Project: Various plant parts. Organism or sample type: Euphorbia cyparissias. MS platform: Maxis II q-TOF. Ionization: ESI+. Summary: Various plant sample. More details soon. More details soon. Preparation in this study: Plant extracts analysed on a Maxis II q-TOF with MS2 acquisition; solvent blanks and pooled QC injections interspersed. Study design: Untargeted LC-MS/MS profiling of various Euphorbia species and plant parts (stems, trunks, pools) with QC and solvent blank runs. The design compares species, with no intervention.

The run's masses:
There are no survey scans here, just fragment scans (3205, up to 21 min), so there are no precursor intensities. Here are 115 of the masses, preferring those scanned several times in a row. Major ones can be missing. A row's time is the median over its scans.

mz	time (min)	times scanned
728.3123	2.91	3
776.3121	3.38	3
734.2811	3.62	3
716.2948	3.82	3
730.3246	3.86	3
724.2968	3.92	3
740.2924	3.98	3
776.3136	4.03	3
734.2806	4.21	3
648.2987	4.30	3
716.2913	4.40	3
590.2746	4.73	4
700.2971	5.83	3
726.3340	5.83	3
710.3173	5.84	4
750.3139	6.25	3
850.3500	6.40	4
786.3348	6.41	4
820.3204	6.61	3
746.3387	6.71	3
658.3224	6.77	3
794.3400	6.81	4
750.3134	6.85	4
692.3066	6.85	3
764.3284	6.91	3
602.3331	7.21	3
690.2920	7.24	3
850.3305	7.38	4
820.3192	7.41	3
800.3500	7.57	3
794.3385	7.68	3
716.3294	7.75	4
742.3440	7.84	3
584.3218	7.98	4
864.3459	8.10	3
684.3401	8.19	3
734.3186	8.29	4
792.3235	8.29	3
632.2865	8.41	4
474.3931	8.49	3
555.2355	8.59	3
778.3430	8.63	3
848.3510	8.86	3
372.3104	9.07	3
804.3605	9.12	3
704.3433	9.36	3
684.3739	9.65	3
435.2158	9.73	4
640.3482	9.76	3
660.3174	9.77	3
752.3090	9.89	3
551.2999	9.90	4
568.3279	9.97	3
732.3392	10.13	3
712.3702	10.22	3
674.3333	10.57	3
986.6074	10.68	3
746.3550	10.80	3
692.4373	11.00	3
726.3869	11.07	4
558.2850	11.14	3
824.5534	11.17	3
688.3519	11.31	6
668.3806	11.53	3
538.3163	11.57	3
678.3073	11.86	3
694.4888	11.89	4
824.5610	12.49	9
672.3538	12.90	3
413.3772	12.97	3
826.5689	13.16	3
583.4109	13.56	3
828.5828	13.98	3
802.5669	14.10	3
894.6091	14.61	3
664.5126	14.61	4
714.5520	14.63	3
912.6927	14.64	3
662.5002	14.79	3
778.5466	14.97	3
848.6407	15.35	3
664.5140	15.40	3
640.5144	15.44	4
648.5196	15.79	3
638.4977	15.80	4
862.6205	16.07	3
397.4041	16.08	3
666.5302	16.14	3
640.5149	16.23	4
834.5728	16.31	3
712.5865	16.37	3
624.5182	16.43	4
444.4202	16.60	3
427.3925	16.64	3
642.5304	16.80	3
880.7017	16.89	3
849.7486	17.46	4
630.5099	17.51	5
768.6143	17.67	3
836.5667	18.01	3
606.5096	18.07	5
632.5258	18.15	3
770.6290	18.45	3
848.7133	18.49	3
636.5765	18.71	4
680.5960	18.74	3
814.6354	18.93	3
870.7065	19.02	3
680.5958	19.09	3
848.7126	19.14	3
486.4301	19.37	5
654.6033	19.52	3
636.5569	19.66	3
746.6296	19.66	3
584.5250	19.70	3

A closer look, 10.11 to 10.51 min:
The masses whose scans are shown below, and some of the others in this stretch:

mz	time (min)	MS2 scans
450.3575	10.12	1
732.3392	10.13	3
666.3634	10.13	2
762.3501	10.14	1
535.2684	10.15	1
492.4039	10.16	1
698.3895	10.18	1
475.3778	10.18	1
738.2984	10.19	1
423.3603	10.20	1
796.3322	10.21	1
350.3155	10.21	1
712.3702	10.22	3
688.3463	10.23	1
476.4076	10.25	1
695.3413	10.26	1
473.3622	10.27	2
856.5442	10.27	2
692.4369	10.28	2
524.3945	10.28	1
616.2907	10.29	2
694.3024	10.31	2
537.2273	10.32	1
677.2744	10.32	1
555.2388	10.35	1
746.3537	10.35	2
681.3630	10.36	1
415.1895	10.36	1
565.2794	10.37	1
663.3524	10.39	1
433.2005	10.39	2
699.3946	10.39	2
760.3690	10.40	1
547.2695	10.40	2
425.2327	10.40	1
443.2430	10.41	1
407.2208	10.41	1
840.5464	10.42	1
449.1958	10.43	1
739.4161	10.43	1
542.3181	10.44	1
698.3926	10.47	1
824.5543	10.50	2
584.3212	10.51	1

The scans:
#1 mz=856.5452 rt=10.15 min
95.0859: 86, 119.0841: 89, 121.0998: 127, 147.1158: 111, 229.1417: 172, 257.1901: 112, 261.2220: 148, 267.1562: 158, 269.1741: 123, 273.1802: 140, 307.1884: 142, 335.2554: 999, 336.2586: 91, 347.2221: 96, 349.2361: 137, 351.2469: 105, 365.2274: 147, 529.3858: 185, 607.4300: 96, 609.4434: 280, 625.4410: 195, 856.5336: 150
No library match. No confident formula. Small ions: 95.0859 C7H11+.

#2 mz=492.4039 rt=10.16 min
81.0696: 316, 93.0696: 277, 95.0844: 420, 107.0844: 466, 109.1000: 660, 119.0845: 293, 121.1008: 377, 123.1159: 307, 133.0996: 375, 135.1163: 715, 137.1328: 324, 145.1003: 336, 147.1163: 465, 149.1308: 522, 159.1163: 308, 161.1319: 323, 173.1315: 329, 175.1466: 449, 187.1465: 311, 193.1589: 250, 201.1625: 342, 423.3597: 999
C30H54NO4+; most likely C30H50O4 as [M+NH4]+. No structure assigned. (p = 0.90).
Peak formulas, by exact mass: 81.0696 = C6H9+ | 93.0696 = C7H9+ | 95.0844 = C7H11+ | 107.0844 = C8H11+ | 109.1000 = C8H13+ | 119.0845 = C9H11+ | 121.1008 = C9H13+ | 123.1159 = C9H15+ | 135.1163 = C10H15+ | 137.1328 = C10H17+ | 145.1003 = C11H13+ | 147.1163 = C11H15+ | 159.1163 = C12H15+ | 161.1319 = C12H17+ | 173.1315 = C13H17+ | 193.1589 = C13H21O+ | 201.1625 = C15H21+

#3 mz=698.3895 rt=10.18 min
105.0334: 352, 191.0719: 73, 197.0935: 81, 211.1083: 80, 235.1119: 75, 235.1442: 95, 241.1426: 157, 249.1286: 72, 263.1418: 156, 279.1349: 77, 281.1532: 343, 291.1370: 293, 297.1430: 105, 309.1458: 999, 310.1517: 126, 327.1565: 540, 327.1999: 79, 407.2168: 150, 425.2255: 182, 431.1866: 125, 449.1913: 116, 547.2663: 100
C39H56NO10+; most likely C39H52O10 as [M+NH4]+. No structure assigned. (p = 0.98). Likely class: Prenol lipids.
Peak formulas, by exact mass: 105.0334 = C7H5O+ | 235.1119 = C17H15O+ | 241.1426 = C13H21O4+ | 249.1286 = C18H17O+ | 263.1418 = C19H19O+ | 281.1532 = C19H21O2+ | 291.1370 = C20H19O2+ | 327.1565 = C20H23O4+ | 327.1999 = C14H31O8+

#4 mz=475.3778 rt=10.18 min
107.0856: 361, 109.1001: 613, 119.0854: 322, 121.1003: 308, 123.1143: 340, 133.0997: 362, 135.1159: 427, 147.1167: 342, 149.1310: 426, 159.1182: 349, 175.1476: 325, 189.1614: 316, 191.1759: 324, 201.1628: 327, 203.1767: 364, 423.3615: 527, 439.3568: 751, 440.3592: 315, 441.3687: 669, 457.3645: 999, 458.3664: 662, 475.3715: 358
Composition C30H51O4+; not identified further.

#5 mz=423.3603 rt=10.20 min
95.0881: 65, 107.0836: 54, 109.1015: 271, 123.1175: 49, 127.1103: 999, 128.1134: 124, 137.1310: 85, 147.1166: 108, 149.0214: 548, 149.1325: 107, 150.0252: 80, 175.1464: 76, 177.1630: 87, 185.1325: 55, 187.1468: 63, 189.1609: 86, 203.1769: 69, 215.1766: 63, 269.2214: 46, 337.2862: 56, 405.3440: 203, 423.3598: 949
Best ion formula, uncertain: C30H47O+. Another ion of the same compound would help confirm this.

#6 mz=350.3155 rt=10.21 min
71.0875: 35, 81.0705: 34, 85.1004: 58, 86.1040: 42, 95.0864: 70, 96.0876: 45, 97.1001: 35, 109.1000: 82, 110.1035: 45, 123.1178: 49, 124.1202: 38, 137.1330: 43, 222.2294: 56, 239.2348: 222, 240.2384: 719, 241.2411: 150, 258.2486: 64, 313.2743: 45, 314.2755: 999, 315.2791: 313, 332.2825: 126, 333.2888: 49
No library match. No confident formula. Small ions: 95.0864 C7H11+, 85.1004 C6H13+.

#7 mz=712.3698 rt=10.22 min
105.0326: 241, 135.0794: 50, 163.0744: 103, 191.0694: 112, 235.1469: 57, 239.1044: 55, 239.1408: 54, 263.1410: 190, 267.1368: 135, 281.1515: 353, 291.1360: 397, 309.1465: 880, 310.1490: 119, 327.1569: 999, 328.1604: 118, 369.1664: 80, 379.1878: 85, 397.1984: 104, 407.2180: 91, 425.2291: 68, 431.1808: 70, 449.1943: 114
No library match. Formula candidates: C39H54NO11+, score 0.14.

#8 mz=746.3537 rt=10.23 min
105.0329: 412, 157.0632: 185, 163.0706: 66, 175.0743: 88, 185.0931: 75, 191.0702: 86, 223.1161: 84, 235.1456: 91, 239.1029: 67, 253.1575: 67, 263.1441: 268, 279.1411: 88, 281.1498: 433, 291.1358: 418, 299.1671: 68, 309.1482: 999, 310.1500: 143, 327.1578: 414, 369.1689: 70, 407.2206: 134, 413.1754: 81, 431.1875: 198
C42H52NO11+; most likely C42H48O11 as [M+NH4]+. No structure assigned. (p = 0.96). Likely class: Prenol lipids.
Peak formulas, by exact mass: 105.0329 = C7H5O+ | 175.0743 = C11H11O2+ | 191.0702 = C11H11O3+ | 223.1161 = C9H19O6+ | 253.1575 = C18H21O+ | 263.1441 = C19H19O+ | 291.1358 = C20H19O2+ | 309.1482 = C20H21O3+ | 327.1578 = C20H23O4+ | 369.1689 = C22H25O5+ | 407.2206 = C26H31O4+ | 413.1754 = C27H25O4+

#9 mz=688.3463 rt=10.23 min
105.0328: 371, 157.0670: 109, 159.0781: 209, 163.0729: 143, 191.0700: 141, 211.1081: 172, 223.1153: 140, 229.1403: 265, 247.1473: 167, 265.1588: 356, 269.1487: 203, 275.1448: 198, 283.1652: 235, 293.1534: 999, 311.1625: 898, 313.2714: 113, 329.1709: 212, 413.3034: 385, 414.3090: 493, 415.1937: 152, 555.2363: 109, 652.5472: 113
Composition C40H50NO9+; not identified further. (p = 0.90).
Peak formulas, by exact mass: 105.0328 = C7H5O+ | 191.0700 = C11H11O3+ | 247.1473 = C19H19+ | 265.1588 = C19H21O+ | 275.1448 = C20H19O+ | 293.1534 = C20H21O2+ | 311.1625 = C20H23O3+ | 313.2714 = C19H37O3+ | 413.3034 = C27H41O3+ | 415.1937 = C20H31O9+ | 555.2363 = C34H35O7+

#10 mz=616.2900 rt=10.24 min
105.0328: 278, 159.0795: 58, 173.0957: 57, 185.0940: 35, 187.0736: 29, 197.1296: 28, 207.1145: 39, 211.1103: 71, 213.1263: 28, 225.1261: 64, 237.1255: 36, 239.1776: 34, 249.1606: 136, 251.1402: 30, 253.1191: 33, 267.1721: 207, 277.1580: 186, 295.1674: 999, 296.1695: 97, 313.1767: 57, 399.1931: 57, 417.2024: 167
C36H42NO8+; most likely C36H38O8 as [M+NH4]+. No structure assigned. (p = 0.98). Likely class: Prenol lipids.
Peak formulas, by exact mass: 105.0328 = C7H5O+ | 159.0795 = C11H11O+ | 173.0957 = C12H13O+ | 211.1103 = C15H15O+ | 225.1261 = C16H17O+ | 277.1580 = C20H21O+ | 295.1674 = C20H23O2+ | 399.1931 = C27H27O3+

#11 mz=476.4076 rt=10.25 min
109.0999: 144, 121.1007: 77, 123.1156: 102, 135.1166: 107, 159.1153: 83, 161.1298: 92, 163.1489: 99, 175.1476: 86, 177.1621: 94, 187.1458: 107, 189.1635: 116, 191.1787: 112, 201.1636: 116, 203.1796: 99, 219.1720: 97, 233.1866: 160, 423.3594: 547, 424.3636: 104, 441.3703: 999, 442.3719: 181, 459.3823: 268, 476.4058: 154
C30H54NO3+; most likely C30H50O3 as [M+NH4]+. No structure assigned. (p = 0.97).
Peak formulas, by exact mass: 109.0999 = C8H13+ | 121.1007 = C9H13+ | 123.1156 = C9H15+ | 135.1166 = C10H15+ | 163.1489 = C12H19+ | 175.1476 = C13H19+ | 189.1635 = C14H21+ | 191.1787 = C14H23+ | 201.1636 = C15H21+ | 203.1796 = C15H23+ | 423.3594 = C30H47O+ (loss of 2 H2O + NH3) | 441.3703 = C30H49O2+ (loss of H2O + NH3) | 459.3823 = C30H51O3+ (loss of NH3) | 476.4058 = C30H54NO3+ precursor

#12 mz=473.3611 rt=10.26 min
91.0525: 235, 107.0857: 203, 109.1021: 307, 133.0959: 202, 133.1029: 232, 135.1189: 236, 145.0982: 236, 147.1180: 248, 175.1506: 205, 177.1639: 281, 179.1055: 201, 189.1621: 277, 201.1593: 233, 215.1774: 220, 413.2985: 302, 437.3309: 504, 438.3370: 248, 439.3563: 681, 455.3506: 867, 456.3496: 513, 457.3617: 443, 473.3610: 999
Composition C30H49O4+; not identified further.

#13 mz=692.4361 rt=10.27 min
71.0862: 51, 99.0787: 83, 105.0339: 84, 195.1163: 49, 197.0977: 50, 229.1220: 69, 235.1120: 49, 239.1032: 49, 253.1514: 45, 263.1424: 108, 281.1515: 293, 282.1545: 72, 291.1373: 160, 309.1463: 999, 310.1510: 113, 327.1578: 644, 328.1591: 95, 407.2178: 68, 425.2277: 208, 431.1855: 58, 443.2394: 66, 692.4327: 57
Composition C38H62NO10+; not identified further. (p = 0.98).
Peak formulas, by exact mass: 71.0862 = C5H11+ | 105.0339 = C7H5O+ | 195.1163 = C15H15+ | 229.1220 = C15H17O2+ | 235.1120 = C17H15O+ | 263.1424 = C19H19O+ | 281.1515 = C19H21O2+ | 291.1373 = C20H19O2+ | 309.1463 = C20H21O3+ | 327.1578 = C20H23O4+ | 443.2394 = C26H35O6+ | 692.4327 = C38H62NO10+ precursor

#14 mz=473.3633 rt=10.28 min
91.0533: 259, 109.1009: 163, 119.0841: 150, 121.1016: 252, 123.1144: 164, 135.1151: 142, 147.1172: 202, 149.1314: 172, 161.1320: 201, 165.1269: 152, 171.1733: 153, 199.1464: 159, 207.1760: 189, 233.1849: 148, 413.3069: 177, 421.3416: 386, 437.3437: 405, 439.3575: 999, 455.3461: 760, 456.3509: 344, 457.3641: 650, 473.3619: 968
Composition C30H49O4+; not identified further. A better scan would help confirm this.

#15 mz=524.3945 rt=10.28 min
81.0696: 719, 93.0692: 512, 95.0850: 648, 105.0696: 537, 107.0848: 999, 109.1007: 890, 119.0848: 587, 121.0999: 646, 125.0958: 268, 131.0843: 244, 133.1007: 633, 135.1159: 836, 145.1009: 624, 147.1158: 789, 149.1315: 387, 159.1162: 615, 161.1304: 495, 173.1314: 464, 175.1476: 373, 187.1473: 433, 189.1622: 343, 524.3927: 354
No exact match. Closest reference: a known compound, CCC1C(O)C2C(CC(O)C3(C)C(C(C)CC(C)C(=O)O)CCC23)C2(C)CCC(O)CC12 ([M+NH4]+ 468.3684), shifted by +56.0262 (+C3H4O). Ion C30H54NO6+, neutral C30H50O6. The formula is firmer than the structure.
Peak formulas, by exact mass: 81.0696 = C6H9+ | 93.0692 = C7H9+ | 95.0850 = C7H11+ | 105.0696 = C8H9+ | 107.0848 = C8H11+ | 109.1007 = C8H13+ | 119.0848 = C9H11+ | 121.0999 = C9H13+ | 125.0958 = C8H13O+ | 131.0843 = C10H11+ | 133.1007 = C10H13+ | 135.1159 = C10H15+ | 145.1009 = C11H13+ | 147.1158 = C11H15+ | 149.1315 = C11H17+ | 159.1162 = C12H15+ | 173.1314 = C13H17+ | 175.1476 = C13H19+ | 187.1473 = C14H19+ | 524.3927 = C30H54NO6+ precursor

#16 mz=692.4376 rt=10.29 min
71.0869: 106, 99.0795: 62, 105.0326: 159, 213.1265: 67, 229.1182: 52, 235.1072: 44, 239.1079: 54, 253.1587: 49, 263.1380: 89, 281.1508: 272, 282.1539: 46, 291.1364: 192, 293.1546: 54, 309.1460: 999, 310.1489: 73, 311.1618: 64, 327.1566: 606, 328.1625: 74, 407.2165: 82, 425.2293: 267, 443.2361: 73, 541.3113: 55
C38H62NO10+; most likely C38H58O10 as [M+NH4]+. No structure assigned. (p = 0.97). Likely class: Prenol lipids.
Peak formulas, by exact mass: 99.0795 = C6H11O+ | 105.0326 = C7H5O+ | 213.1265 = C15H17O+ | 239.1079 = C16H15O2+ | 253.1587 = C18H21O+ | 291.1364 = C20H19O2+ | 293.1546 = C20H21O2+ | 309.1460 = C20H21O3+ | 311.1618 = C20H23O3+ | 327.1566 = C20H23O4+

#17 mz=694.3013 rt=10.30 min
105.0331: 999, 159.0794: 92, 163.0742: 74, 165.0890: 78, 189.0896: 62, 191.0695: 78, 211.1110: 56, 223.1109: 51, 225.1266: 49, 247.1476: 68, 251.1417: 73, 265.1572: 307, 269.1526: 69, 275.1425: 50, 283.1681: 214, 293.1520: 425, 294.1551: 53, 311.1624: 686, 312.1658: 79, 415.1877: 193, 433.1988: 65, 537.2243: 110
C41H44NO9+; most likely C41H40O9 as [M+NH4]+. No structure assigned. (p = 0.99). Likely class: Prenol lipids.
Peak formulas, by exact mass: 105.0331 = C7H5O+ | 159.0794 = C11H11O+ | 163.0742 = C10H11O2+ | 189.0896 = C12H13O2+ | 191.0695 = C11H11O3+ | 211.1110 = C15H15O+ | 223.1109 = C16H15O+ | 225.1266 = C16H17O+ | 247.1476 = C19H19+ | 251.1417 = C18H19O+ | 265.1572 = C19H21O+ | 269.1526 = C18H21O2+ | 275.1425 = C20H19O+ | 283.1681 = C19H23O2+ | 293.1520 = C20H21O2+ | 311.1624 = C20H23O3+ | 415.1877 = C27H27O4+ | 433.1988 = C27H29O5+ | 537.2243 = C34H33O6+
Possible structures for C41H40O9 [M+NH4]+ (probability): CC1=CC2C(O)(CC(COC(=O)c3ccccc3)=CC3C4C(C)(C)C4(OC(=O)c4ccccc4)C(OC(=O)c4ccccc4)C(C)C32O)C1=O (21%) | CC1=CC2C(=O)C3(C=C(C)C(OC(=O)c4ccccc4)C3(O)C1O)C(C)CC1(OC(=O)c3ccccc3)C2C1(C)COC(=O)c1ccccc1 (5%) | other (74%)

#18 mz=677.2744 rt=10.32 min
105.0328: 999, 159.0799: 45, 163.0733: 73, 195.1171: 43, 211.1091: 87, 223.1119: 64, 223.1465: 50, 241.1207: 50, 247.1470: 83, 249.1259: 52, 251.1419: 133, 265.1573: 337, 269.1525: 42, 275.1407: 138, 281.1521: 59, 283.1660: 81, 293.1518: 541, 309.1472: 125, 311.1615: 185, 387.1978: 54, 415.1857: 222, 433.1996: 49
Appears at about the same time as scan 17, and the two masses fit one molecule, C41H40O9, as [M+NH4]+ there and [M+H]+ here. That would make the ion C41H41O9+.
Peak formulas, by exact mass: 105.0328 = C7H5O+ | 159.0799 = C11H11O+ | 195.1171 = C15H15+ | 223.1119 = C16H15O+ | 223.1465 = C17H19+ | 241.1207 = C16H17O2+ | 247.1470 = C19H19+ | 249.1259 = C18H17O+ | 251.1419 = C18H19O+ | 265.1573 = C19H21O+ | 269.1525 = C18H21O2+ | 281.1521 = C19H21O2+ | 293.1518 = C20H21O2+ | 309.1472 = C20H21O3+ | 387.1978 = C26H27O3+ | 433.1996 = C27H29O5+
Possible structures for C41H40O9 [M+H]+ (probability): CC1=CC2C(O)(CC(COC(=O)c3ccccc3)=CC3C4C(C)(C)C4(OC(=O)c4ccccc4)C(OC(=O)c4ccccc4)C(C)C32O)C1=O (38%) | CC1=CC2C(=O)C3(C=C(C)C(OC(=O)c4ccccc4)C3(O)C1O)C(C)CC1(OC(=O)c3ccccc3)C2C1(C)COC(=O)c1ccccc1 (5%) | other (57%)

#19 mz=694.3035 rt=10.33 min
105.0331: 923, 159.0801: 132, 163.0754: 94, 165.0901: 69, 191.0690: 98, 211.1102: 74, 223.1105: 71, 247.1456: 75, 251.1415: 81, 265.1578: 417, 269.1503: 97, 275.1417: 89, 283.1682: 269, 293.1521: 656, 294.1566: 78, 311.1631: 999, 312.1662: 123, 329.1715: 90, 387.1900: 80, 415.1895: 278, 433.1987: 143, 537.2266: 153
C41H44NO9+; most likely C41H40O9 as [M+NH4]+. No structure assigned. (p = 0.99). Likely class: Prenol lipids.
Peak formulas, by exact mass: 105.0331 = C7H5O+ | 159.0801 = C11H11O+ | 163.0754 = C10H11O2+ | 165.0901 = C10H13O2+ | 191.0690 = C11H11O3+ | 211.1102 = C15H15O+ | 223.1105 = C16H15O+ | 251.1415 = C18H19O+ | 265.1578 = C19H21O+ | 275.1417 = C20H19O+ | 283.1682 = C19H23O2+ | 293.1521 = C20H21O2+ | 311.1631 = C20H23O3+ | 415.1895 = C27H27O4+ | 433.1987 = C27H29O5+ | 537.2266 = C34H33O6+
Possible structures for C41H40O9 [M+NH4]+ (probability): CC1=CC2C(O)(CC(COC(=O)c3ccccc3)=CC3C4C(C)(C)C4(OC(=O)c4ccccc4)C(OC(=O)c4ccccc4)C(C)C32O)C1=O (21%) | CC1=CC2C(=O)C3(C=C(C)C(OC(=O)c4ccccc4)C3(O)C1O)C(C)CC1(OC(=O)c3ccccc3)C2C1(C)COC(=O)c1ccccc1 (5%) | other (74%)

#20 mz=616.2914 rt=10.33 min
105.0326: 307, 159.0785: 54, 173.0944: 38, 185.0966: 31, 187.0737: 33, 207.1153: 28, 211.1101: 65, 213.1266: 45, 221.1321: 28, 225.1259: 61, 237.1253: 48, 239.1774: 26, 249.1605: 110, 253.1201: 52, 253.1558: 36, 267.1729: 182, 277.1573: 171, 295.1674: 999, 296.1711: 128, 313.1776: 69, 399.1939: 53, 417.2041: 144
C36H42NO8+; most likely C36H38O8 as [M+NH4]+. No structure assigned. (p = 0.98). Likely class: Prenol lipids.
Peak formulas, by exact mass: 105.0326 = C7H5O+ | 211.1101 = C15H15O+ | 213.1266 = C15H17O+ | 225.1259 = C16H17O+ | 267.1729 = C19H23O+ | 277.1573 = C20H21O+ | 295.1674 = C20H23O2+ | 313.1776 = C20H25O3+ | 399.1939 = C27H27O3+ | 417.2041 = C27H29O4+

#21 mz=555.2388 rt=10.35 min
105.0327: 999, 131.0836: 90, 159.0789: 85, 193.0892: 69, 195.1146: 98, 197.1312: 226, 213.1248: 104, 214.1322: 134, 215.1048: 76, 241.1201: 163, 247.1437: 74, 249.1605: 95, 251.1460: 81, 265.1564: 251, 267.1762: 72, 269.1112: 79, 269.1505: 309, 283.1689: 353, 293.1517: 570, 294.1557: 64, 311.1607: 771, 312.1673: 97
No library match. Formula candidates: C25H40NaO12+, score 0.11.

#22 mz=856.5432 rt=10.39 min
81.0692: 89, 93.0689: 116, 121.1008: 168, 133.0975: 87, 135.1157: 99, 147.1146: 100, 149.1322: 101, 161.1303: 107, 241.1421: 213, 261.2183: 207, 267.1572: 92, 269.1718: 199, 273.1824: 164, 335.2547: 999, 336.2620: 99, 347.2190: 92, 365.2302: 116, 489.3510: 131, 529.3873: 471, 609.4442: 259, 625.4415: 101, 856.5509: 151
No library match. No confident formula. Small ions: 149.1322 C11H17+, 121.1008 C9H13+.

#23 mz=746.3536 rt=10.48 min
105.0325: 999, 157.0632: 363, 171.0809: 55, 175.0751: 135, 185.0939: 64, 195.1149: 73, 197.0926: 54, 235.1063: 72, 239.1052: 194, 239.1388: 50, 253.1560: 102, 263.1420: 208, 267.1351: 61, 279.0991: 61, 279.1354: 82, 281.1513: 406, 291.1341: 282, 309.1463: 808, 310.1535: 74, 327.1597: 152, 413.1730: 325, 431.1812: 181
C42H52NO11+; most likely C42H48O11 as [M+NH4]+. No structure assigned. (p = 0.95). Likely class: Prenol lipids.
Peak formulas, by exact mass: 105.0325 = C7H5O+ | 171.0809 = C12H11O+ | 175.0751 = C11H11O2+ | 239.1052 = C16H15O2+ | 263.1420 = C19H19O+ | 309.1463 = C20H21O3+ | 327.1597 = C20H23O4+ | 413.1730 = C27H25O4+ | 431.1812 = C19H29NO10+•

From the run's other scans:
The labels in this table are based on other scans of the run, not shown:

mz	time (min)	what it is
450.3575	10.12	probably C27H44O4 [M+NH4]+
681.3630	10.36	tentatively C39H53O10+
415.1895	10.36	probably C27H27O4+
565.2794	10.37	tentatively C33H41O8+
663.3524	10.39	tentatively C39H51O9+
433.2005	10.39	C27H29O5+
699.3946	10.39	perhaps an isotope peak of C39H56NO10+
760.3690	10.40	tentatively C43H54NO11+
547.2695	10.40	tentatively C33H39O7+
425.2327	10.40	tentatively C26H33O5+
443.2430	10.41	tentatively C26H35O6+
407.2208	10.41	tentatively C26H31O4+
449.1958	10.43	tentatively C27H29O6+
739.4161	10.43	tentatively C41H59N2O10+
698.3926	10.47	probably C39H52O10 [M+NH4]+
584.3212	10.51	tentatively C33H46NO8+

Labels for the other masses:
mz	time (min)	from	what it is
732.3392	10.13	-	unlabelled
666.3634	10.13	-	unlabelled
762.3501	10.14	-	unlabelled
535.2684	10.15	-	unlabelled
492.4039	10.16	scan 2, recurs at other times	probably C30H50O4 [M+NH4]+ (perhaps background, or a peak's tail)
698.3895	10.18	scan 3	probably C39H52O10 [M+NH4]+
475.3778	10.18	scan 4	probably C30H51O4+
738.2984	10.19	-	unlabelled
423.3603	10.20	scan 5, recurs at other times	tentatively C30H47O+ (perhaps background, or a peak's tail)
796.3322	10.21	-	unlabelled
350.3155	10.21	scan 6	unlabelled
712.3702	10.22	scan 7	unlabelled
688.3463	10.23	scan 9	C40H50NO9+
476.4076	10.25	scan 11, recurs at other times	probably C30H50O3 [M+NH4]+ (perhaps background, or a peak's tail)
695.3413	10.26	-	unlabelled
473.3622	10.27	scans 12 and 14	probably C30H49O4+
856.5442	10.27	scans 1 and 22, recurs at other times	unlabelled (perhaps background, or a peak's tail)
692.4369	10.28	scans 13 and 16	probably C38H58O10 [M+NH4]+
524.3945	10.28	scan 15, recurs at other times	probably C30H50O6 [M+NH4]+ (perhaps background, or a peak's tail)
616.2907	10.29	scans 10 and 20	probably C36H38O8 [M+NH4]+
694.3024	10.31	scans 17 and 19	probably C41H40O9 [M+NH4]+
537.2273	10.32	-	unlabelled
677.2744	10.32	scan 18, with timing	probably [M+H]+ of the molecule that gives 694.3024 (C41H40O9)
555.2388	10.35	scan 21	unlabelled
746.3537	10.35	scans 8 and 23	probably C42H48O11 [M+NH4]+
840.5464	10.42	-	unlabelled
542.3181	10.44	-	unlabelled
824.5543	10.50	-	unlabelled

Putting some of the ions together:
- At 10.31 min, 2 masses probably come from one molecule, C41H40O9: 694.3024 [M+NH4]+ and 677.2744 [M+H]+.